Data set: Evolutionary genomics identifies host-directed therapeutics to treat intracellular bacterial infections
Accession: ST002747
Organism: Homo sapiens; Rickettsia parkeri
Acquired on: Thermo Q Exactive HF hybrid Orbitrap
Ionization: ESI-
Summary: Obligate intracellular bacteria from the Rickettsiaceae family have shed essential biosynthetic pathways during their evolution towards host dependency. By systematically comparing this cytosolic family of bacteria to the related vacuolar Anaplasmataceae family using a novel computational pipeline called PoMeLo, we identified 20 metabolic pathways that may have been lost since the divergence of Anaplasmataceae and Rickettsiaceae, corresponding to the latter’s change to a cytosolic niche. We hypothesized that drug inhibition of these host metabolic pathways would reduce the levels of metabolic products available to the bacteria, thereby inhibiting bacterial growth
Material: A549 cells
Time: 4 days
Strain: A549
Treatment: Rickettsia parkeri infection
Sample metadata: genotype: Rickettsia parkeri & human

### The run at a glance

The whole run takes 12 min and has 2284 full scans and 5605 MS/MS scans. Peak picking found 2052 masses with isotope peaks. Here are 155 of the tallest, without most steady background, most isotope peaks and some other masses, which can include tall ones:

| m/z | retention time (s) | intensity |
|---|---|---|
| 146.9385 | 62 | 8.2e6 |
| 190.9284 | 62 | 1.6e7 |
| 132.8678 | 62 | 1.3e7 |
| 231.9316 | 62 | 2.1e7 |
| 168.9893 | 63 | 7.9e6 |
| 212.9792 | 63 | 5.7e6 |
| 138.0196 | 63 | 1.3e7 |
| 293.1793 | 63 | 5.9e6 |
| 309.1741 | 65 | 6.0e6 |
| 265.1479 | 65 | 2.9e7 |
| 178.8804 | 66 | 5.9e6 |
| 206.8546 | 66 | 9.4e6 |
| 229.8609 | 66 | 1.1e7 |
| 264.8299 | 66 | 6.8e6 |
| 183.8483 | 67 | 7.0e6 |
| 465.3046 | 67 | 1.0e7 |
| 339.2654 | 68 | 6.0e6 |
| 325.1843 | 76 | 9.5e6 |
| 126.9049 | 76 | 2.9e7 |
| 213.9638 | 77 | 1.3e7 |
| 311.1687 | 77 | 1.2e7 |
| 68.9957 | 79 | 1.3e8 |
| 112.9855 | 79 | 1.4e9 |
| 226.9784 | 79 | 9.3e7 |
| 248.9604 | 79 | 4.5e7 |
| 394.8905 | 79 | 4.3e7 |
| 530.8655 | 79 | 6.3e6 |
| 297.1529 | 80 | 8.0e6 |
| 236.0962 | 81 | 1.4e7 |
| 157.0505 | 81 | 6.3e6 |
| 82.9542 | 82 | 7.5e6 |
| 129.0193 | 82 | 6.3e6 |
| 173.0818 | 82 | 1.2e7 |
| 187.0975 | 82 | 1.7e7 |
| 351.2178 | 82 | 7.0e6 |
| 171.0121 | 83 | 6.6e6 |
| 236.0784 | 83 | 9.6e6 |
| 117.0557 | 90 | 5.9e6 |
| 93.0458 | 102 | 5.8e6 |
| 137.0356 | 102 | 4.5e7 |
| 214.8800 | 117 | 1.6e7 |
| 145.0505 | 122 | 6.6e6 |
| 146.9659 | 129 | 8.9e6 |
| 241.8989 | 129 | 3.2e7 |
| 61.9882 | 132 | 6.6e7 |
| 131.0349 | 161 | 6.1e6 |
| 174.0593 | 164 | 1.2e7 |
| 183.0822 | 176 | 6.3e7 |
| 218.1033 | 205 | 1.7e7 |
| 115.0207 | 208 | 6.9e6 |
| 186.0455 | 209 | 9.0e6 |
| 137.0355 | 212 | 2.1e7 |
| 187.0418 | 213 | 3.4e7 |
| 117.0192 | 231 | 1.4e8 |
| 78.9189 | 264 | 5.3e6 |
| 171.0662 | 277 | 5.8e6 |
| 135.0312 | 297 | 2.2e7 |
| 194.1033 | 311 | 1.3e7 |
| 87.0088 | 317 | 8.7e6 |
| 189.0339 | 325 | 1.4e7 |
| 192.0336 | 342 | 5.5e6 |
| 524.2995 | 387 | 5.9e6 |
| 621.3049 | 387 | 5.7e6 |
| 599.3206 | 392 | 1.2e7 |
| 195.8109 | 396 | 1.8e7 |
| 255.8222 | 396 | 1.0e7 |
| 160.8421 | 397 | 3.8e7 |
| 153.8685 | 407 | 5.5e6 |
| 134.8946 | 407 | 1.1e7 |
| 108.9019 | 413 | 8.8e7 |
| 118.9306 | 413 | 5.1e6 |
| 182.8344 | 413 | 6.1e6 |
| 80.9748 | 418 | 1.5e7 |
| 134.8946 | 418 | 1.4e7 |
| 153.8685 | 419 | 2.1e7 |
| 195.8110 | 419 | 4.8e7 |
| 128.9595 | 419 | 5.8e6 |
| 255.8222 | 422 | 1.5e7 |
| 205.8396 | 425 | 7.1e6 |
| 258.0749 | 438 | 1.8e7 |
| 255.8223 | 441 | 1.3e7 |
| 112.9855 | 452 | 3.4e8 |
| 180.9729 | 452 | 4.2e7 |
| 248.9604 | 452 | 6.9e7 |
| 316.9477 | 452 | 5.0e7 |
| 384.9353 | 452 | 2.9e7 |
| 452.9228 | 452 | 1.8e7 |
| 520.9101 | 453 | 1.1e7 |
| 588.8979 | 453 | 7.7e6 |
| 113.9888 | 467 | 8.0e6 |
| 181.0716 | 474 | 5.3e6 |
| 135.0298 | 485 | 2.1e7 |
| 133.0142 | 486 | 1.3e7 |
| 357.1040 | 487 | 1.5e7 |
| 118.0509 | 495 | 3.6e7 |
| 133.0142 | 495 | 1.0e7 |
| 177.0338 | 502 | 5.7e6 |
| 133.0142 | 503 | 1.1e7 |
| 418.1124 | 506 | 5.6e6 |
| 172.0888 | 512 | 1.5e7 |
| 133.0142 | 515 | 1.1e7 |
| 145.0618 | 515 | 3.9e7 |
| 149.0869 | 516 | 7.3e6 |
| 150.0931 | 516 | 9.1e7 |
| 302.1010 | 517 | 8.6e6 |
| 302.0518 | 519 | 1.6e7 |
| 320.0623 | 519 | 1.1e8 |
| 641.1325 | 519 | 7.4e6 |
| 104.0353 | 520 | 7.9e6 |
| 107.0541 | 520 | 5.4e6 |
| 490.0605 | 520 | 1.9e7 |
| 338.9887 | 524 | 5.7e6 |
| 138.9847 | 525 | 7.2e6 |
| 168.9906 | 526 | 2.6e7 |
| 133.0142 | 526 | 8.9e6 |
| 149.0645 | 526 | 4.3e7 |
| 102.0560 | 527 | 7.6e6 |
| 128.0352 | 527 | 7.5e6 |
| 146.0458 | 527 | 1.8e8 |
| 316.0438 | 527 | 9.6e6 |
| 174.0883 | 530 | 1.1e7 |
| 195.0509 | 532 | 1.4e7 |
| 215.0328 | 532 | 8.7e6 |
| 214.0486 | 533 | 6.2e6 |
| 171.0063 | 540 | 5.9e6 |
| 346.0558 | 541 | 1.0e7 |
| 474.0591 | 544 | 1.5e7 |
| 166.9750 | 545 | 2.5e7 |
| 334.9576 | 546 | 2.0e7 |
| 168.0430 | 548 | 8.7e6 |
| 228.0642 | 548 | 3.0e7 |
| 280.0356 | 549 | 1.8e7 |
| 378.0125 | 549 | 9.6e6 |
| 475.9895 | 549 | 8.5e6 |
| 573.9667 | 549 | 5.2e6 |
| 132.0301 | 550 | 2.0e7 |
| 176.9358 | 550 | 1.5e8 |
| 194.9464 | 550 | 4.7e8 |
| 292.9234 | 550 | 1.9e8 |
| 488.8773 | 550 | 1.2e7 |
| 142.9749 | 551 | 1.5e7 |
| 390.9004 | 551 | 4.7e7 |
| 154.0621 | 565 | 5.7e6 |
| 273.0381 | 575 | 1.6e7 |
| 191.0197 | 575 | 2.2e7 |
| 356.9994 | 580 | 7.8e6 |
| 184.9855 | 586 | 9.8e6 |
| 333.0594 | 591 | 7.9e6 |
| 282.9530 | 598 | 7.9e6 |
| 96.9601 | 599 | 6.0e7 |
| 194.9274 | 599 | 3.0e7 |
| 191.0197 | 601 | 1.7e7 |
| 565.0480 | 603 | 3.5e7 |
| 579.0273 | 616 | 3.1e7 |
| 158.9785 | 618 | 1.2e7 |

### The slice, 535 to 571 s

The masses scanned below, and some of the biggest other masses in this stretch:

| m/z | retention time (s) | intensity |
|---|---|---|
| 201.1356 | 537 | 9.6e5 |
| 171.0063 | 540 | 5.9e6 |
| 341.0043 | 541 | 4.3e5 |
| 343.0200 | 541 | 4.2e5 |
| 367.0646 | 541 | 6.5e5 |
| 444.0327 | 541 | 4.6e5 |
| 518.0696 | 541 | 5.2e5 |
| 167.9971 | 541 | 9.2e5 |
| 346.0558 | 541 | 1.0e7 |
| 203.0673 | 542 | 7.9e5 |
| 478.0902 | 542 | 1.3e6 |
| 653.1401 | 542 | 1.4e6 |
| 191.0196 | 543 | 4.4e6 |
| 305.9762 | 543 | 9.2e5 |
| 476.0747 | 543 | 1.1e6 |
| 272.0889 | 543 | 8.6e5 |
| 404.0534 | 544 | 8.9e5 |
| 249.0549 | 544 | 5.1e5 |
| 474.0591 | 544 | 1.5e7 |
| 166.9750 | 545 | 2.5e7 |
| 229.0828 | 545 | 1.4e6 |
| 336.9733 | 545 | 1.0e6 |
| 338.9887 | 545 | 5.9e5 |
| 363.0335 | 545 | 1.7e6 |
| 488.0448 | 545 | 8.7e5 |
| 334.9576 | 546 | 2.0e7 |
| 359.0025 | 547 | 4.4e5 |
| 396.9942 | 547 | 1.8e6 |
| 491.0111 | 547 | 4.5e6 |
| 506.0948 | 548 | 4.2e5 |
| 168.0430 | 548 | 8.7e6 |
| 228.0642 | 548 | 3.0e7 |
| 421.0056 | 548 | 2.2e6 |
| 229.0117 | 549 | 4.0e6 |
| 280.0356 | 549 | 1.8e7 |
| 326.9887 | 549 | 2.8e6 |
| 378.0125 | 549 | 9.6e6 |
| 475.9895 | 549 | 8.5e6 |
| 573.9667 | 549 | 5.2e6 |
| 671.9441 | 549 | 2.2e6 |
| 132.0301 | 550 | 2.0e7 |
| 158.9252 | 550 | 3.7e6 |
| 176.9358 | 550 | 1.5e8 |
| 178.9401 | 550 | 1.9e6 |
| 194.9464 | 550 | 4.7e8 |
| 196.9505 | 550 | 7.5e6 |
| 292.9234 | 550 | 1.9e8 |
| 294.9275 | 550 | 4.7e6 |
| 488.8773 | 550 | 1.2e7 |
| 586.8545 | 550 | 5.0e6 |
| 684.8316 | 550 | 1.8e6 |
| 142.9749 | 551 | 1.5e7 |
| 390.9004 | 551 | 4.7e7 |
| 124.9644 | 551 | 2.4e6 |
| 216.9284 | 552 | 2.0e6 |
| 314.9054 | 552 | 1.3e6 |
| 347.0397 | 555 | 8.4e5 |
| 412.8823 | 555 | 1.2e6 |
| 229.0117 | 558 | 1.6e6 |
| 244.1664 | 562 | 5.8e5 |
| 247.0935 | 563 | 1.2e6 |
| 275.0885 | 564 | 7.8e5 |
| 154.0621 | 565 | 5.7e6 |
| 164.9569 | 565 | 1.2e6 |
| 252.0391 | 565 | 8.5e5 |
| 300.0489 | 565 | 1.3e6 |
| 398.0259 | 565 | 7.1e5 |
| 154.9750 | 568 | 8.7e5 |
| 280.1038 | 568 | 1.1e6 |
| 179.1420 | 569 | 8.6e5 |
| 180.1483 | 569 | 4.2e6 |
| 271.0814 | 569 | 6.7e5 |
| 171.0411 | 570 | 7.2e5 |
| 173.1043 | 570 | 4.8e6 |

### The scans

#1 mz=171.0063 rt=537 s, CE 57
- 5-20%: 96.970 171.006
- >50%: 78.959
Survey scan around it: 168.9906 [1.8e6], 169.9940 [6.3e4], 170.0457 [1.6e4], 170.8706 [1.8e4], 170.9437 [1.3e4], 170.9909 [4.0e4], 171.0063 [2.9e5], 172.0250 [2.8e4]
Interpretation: Ion C3H8O6P-, likely [M-H]- of C3H9O6P; structure open.
Structure candidates for C3H9O6P [M-H]-, most likely first:
- Glycerol 3-phosphate, O=P(O)(O)OCC(O)CO 32%
- Glycerol 2-phosphate, O=P(O)(O)OC(CO)CO 13%
- 1,1-dihydroxypropan-2-yl dihydrogen phosphate, CC(OP(=O)(O)O)C(O)O 3%
- none of these 52%
Assigned peaks:
- 78.959 = O3P- loss of C3H8O3
- 96.970 = H2O4P- loss of C3H6O2
- 171.006 = C3H8O6P- (precursor)

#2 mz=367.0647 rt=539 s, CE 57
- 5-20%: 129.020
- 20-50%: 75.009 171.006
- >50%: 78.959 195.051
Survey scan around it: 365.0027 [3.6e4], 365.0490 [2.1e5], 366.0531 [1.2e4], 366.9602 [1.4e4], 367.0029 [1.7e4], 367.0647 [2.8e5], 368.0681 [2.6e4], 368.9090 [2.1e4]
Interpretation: Tentative composition C9H20O13P-. This ion alone may not settle the call.
Assigned peaks:
- 75.009 = C2H3O3-
- 78.959 = O3P-
- 129.020 = C5H5O4-
- 171.006 = C3H8O6P-
- 195.051 = C6H11O7-

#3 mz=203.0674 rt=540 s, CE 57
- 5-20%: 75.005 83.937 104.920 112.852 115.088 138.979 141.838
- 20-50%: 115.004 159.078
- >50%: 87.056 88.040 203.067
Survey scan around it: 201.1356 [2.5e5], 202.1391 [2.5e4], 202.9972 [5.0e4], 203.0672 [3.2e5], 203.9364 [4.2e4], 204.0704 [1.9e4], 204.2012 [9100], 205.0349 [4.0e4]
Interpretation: Ion formula C7H11N2O5-; adduct and structure open.
Assigned peaks:
- 87.056 = C3H7N2O-
- 88.040 = C3H6NO2-
- 115.004 = C4H3O4- loss of C3H8N2O
- 115.088 = C5H11N2O- loss of C2O4
- 159.078 = C6H11N2O3- loss of CO2
- 203.067 = C7H11N2O5- (precursor)

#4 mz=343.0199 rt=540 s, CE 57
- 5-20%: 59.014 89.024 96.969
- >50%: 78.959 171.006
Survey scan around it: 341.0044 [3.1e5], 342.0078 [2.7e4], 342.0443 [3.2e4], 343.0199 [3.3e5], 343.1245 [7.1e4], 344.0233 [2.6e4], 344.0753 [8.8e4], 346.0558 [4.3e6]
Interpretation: Elutes with scan 1, and the two masses fit one molecule, C3H9O6P, as [M-H]- there and [2M-H]- here. So this ion is probably C6H17O12P2-.
Assigned peaks:
- 59.014 = C2H3O2-
- 78.959 = O3P-
- 89.024 = C3H5O3-
- 96.969 = H2O4P-
- 171.006 = C3H8O6P-

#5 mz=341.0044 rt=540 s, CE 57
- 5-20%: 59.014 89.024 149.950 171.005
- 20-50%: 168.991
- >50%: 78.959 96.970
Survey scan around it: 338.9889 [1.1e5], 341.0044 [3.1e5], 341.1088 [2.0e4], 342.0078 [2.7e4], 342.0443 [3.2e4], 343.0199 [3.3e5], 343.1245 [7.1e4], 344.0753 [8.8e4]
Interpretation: Ion C6H15O12P2-, likely [M-H]- of C6H16O12P2; structure open.
Structure candidates for C6H16O12P2 [M-H]-, most likely first:
- 1,6-di-o-phosphono-mannitol, O=P(O)(O)OCC(O)C(O)C(O)C(O)COP(=O)(O)O 14%
- O=P(O)(O)OCC(O)C(O)C(O)C(O)C(O)P(=O)(O)O (in silico) 7%
- O=P(O)(O)OCC(O)C(O)C(O)(CO)COP(=O)(O)O (in silico) 3%
- none of these 76%
Assigned peaks:
- 59.014 = C2H3O2-
- 78.959 = O3P-
- 89.024 = C3H5O3-
- 96.970 = H2O4P-
- 168.991 = C3H6O6P-

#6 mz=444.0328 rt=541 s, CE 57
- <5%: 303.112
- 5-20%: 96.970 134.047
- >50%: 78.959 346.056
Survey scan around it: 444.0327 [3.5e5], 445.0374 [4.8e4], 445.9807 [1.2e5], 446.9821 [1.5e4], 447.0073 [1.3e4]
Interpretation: Ion C10H16N5O11P2-, likely [M-H]- of C10H17N5O11P2; structure open.
Structure candidates for C10H17N5O11P2 [M-H]-, most likely first:
- Nc1ncnc2c1NC(O)N2C1OC(COP(=O)(O)OP(=O)(O)O)C(O)C1O 12%
- NC1=NC(OP(=O)(O)O)c2ncn(C3OC(COP(=O)(O)O)C(O)C3O)c2N1 (in silico) 9%
- N=C1Nc2c(ncn2C2OC(COP(=O)(O)OP(=O)(O)O)C(O)C2O)C(O)N1 8%
- none of these 71%
Assigned peaks:
- 78.959 = O3P-
- 96.970 = H2O4P-
- 134.047 = C5H4N5-
- 346.056 = C10H13N5O7P- loss of H3PO4

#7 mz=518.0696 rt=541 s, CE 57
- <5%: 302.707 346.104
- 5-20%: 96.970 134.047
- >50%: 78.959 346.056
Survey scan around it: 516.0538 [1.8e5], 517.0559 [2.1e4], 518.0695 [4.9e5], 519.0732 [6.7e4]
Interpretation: Unknown.

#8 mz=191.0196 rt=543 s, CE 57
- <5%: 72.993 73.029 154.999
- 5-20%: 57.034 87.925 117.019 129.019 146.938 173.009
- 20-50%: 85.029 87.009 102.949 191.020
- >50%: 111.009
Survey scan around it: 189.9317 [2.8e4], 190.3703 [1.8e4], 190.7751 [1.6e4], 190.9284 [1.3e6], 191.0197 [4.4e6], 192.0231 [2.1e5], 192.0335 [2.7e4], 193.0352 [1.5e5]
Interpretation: [M-H]- of Citric acid (C6H8O7); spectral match. O=C(O)CC(O)(CC(=O)O)C(=O)O Stereochemistry is not determined.
Assigned peaks:
- 57.034 = C3H5O-
- 85.029 = C4H5O2-
- 87.009 = C3H3O3-
- 111.009 = C5H3O3- loss of CH4O4
- 129.019 = C5H5O4- loss of CH2O3
- 173.009 = C6H5O6- loss of H2O
- 191.020 = C6H7O7- (precursor)

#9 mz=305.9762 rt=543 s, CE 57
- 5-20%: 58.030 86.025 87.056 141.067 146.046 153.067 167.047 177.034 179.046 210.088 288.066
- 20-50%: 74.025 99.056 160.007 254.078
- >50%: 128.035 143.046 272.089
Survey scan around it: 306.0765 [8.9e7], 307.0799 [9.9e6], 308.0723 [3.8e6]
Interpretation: Not annotated. The spectrum may be mixed.

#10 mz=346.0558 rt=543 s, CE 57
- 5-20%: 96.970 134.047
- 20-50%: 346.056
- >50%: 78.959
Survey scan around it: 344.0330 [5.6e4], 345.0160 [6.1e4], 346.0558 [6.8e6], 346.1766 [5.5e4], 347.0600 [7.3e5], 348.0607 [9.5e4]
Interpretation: [M-H]-, C10H14N5O7P, Nc1ncnc2c1ncn2C1OC(COP(=O)(O)O)C(O)C1O, adenosine 5'-monophosphate [level 2] The isomer 3'-AMP (Nc1ncnc2c1ncn2C1OC(CO)C(OP(=O)(O)O)C1O) fits about as well.
Assigned peaks:
- 78.959 = O3P-
- 96.970 = H2O4P-
- 134.047 = C5H4N5-
- 346.056 = C10H13N5O7P- (precursor)

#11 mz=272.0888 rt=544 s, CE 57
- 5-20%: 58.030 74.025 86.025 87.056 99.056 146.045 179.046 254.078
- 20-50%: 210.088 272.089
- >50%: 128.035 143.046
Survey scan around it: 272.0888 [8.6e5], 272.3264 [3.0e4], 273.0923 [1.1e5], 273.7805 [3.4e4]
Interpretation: Ion formula C10H14N3O6-; adduct and structure open.
Assigned peaks:
- 58.030 = C2H4NO-
- 74.025 = C2H4NO2-
- 86.025 = C3H4NO2-
- 87.056 = C3H7N2O-
- 99.056 = C4H7N2O-
- 128.035 = C5H6NO3-
- 143.046 = C5H7N2O3-
- 146.045 = C5H8NO4-
- 179.046 = C8H7N2O3- loss of C2H7NO3
- 210.088 = C9H12N3O3- loss of CH2O3
- 254.078 = C10H12N3O5- loss of H2O
- 272.089 = C10H14N3O6- (precursor)

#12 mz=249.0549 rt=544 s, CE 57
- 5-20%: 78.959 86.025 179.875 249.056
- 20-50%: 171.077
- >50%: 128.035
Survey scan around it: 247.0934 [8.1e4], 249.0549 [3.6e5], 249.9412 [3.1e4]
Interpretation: [M-H]- of C8H14N2O5S, probably gamma-Glutamylcysteine, NC(CCC(=O)NC(CS)C(=O)O)C(=O)O.
Structure candidates for C8H14N2O5S [M-H]-, most likely first:
- gamma-Glutamylcysteine, NC(CCC(=O)NC(CS)C(=O)O)C(=O)O 89%
- none of these 11%
Assigned peaks:
- 86.025 = C3H4NO2-
- 128.035 = C5H6NO3- (*C(=O)CCC(N)C(=O)O)
- 171.077 = C7H11N2O3- loss of CH2O2S
- 249.056 = C8H13N2O5S- (precursor)

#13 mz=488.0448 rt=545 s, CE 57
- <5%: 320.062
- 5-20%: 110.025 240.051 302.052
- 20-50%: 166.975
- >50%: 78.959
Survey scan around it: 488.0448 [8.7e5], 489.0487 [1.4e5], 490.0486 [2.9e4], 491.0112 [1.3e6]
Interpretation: Tentative composition C14H19NO16P-.
Assigned peaks:
- 78.959 = O3P-
- 110.025 = C5H4NO2-
- 166.975 = C3H4O6P-
- 240.051 = C10H10NO6-
- 302.052 = C11H12NO9-
- 320.062 = C11H14NO10-

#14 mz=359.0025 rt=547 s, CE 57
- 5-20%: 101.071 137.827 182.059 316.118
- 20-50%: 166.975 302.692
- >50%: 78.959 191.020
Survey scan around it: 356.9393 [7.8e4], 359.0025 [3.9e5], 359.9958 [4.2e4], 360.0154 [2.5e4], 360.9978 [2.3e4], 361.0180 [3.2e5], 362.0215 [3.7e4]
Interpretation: Ranked ion formulas (unconfirmed): C9H12O13P- 0.42.

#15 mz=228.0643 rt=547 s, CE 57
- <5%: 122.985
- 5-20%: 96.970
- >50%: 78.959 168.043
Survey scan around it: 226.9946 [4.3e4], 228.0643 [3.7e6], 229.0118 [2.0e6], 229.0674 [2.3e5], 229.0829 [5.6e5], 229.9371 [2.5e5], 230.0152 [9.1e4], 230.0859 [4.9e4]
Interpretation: Ion formula C6H15NO6P-; adduct and structure open.
Assigned peaks:
- 78.959 = O3P-
- 96.970 = H2O4P-
- 122.985 = C2H4O4P-
- 168.043 = C4H11NO4P- loss of C2H4O2

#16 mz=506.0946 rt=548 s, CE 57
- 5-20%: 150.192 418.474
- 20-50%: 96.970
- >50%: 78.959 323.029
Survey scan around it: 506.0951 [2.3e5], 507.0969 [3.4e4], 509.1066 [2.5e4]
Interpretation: Ranked ion formulas (unconfirmed): C14H26N3O13P2- 0.42.

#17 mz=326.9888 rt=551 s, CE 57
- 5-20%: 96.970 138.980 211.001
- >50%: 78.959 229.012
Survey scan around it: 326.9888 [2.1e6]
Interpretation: Ion C5H13O12P2-, likely [M-H]- of C5H14O12P2; structure open.
Structure candidates for C5H14O12P2 [M-H]-, most likely first:
- O=P(O)(O)OCC(O)C(O)C(O)(O)COP(=O)(O)O 6%
- O=P(O)(O)OCC(O)C(O)C(O)C(O)OP(=O)(O)O (in silico) 5%
- none of these 89%
Assigned peaks:
- 78.959 = O3P-
- 96.970 = H2O4P-
- 138.980 = C2H4O5P-
- 229.012 = C5H10O8P- loss of H3PO4

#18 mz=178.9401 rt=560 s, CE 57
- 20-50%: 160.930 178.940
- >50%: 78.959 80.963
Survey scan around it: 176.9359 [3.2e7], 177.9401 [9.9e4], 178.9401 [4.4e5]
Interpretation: Likely inorganic or metal-containing ion.

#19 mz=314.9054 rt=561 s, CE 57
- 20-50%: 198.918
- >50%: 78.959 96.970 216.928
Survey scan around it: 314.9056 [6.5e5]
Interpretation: Likely inorganic or metal-containing ion.

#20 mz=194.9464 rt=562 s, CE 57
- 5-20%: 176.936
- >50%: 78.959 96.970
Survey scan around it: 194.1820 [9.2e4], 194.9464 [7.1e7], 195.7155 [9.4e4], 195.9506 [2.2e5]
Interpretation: Likely inorganic or metal-containing ion.

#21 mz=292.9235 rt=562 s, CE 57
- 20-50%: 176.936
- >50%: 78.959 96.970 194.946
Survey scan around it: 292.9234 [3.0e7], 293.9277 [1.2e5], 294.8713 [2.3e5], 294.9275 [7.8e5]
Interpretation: Likely inorganic or metal-containing ion.

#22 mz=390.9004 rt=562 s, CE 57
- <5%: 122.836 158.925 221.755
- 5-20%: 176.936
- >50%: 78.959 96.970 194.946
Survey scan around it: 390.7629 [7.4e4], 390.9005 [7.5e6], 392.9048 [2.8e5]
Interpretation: Likely inorganic or metal-containing ion.

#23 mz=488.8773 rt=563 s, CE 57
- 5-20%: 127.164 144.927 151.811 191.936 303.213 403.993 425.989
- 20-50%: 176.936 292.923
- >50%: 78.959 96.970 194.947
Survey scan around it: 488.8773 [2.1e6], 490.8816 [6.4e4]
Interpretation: Likely inorganic or metal-containing ion.

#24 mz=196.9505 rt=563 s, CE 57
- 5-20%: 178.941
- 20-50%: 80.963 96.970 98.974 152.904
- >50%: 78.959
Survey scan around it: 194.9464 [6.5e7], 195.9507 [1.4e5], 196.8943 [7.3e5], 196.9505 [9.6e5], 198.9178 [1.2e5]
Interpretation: Likely inorganic or metal-containing ion.

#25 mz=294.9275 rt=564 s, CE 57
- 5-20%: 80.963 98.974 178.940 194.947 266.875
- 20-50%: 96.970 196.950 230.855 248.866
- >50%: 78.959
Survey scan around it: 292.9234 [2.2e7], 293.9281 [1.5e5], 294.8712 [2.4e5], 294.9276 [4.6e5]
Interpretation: Likely inorganic or metal-containing ion.

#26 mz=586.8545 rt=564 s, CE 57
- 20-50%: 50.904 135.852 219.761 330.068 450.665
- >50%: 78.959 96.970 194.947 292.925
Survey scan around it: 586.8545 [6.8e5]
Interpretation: Likely inorganic or metal-containing ion.

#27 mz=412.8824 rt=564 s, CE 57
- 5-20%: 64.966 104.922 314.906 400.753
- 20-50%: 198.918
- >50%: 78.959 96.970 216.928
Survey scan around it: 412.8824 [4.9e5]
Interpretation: Likely inorganic or metal-containing ion.

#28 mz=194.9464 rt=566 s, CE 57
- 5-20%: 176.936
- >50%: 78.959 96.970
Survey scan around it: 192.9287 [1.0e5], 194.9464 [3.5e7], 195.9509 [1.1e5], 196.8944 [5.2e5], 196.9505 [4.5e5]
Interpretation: Likely inorganic or metal-containing ion.

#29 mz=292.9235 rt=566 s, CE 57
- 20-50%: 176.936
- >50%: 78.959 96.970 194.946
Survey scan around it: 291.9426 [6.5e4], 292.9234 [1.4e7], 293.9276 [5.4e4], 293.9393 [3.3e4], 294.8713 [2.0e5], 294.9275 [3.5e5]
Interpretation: Likely inorganic or metal-containing ion.

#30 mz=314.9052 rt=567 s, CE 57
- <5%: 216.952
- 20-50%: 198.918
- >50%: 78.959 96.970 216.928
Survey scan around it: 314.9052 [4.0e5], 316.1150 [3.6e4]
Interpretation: Likely inorganic or metal-containing ion.

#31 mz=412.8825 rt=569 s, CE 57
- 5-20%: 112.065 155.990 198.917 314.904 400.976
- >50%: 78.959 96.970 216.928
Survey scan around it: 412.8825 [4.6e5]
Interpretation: Likely inorganic or metal-containing ion.

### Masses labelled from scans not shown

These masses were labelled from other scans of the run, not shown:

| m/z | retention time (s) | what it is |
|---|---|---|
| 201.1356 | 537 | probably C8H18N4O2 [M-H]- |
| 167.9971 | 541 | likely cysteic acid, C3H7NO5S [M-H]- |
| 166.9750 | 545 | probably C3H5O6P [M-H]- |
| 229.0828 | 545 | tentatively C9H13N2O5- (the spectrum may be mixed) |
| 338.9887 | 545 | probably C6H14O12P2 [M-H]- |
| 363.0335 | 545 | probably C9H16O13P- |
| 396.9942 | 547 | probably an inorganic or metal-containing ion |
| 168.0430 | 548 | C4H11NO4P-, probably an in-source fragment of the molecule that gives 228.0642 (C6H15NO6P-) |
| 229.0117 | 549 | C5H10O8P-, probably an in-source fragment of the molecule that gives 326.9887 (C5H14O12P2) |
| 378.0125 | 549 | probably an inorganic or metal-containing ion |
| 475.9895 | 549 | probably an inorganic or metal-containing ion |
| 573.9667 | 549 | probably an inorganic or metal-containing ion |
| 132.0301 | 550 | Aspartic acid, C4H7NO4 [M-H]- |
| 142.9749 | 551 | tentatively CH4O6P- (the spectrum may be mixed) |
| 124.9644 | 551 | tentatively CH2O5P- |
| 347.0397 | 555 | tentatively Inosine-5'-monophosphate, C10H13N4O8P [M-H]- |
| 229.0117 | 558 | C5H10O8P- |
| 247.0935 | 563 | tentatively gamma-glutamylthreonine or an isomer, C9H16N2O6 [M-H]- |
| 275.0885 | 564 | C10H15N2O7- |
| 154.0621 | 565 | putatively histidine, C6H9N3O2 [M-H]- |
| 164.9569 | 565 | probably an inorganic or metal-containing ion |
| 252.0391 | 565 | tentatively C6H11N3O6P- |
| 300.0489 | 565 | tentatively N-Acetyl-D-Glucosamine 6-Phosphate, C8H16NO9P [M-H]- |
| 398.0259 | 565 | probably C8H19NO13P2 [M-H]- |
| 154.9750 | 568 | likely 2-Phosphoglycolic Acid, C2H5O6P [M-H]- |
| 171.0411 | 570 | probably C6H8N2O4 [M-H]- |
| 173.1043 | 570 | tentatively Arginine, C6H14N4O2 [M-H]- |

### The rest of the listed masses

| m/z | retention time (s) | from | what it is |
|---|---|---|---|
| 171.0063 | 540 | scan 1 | probably C3H9O6P [M-H]- |
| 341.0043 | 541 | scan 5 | probably C6H16O12P2 [M-H]- |
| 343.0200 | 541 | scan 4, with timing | probably [2M-H]- of the molecule that gives 171.0063 (C3H9O6P) |
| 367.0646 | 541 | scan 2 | tentatively C9H20O13P- |
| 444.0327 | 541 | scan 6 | probably C10H17N5O11P2 [M-H]- |
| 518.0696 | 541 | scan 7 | unassigned |
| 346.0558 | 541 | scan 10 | putatively adenosine 5'-monophosphate or an isomer, C10H14N5O7P [M-H]- |
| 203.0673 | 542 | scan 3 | C7H11N2O5- |
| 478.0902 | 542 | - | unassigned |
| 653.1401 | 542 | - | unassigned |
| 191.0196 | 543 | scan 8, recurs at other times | putatively Citric acid, C6H8O7 [M-H]- (perhaps background, or a peak's tail) |
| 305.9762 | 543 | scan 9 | unassigned |
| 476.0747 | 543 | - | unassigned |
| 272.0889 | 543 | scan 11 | C10H14N3O6- |
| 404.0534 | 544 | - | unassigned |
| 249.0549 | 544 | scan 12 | likely gamma-Glutamylcysteine, C8H14N2O5S [M-H]- |
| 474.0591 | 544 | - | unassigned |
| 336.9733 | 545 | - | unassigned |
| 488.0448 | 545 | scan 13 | tentatively C14H19NO16P- |
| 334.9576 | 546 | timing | probably [2M-H]- of the molecule that gives 166.9750 (C3H5O6P) |
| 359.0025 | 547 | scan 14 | unassigned |
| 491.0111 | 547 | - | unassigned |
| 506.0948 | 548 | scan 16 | unassigned |
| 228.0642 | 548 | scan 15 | C6H15NO6P- |
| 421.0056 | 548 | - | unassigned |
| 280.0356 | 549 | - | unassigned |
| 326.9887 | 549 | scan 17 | probably C5H14O12P2 [M-H]- |
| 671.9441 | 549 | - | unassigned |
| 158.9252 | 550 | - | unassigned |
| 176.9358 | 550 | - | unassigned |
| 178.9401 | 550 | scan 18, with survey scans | probably an isotope peak of 176.9358 |
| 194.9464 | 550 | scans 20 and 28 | probably an inorganic or metal-containing ion |
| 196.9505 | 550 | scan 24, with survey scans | probably an isotope peak of 194.9464 |
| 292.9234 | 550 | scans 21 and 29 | probably an inorganic or metal-containing ion |
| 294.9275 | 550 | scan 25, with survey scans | probably an isotope peak of 292.9234 |
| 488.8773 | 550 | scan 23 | probably an inorganic or metal-containing ion |
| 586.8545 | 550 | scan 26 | probably an inorganic or metal-containing ion |
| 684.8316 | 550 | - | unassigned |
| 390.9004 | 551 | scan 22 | probably an inorganic or metal-containing ion |
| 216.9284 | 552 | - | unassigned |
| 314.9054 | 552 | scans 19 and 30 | probably an inorganic or metal-containing ion |
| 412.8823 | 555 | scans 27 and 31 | probably an inorganic or metal-containing ion |
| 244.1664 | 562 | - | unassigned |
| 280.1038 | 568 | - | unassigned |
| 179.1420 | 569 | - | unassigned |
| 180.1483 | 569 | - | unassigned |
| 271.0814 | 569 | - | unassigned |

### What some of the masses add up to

- At 540 s, 2 masses probably come from one molecule, C3H9O6P: 171.0063 [M-H]- and 343.0200 [2M-H]-.
- At 545 s, 2 masses probably come from one molecule, C3H5O6P: 166.9750 [M-H]- and 334.9576 [2M-H]-.
- At 549 s, 2 masses probably come from one molecule, C5H14O12P2: 326.9887 [M-H]- and 229.0117 fragment.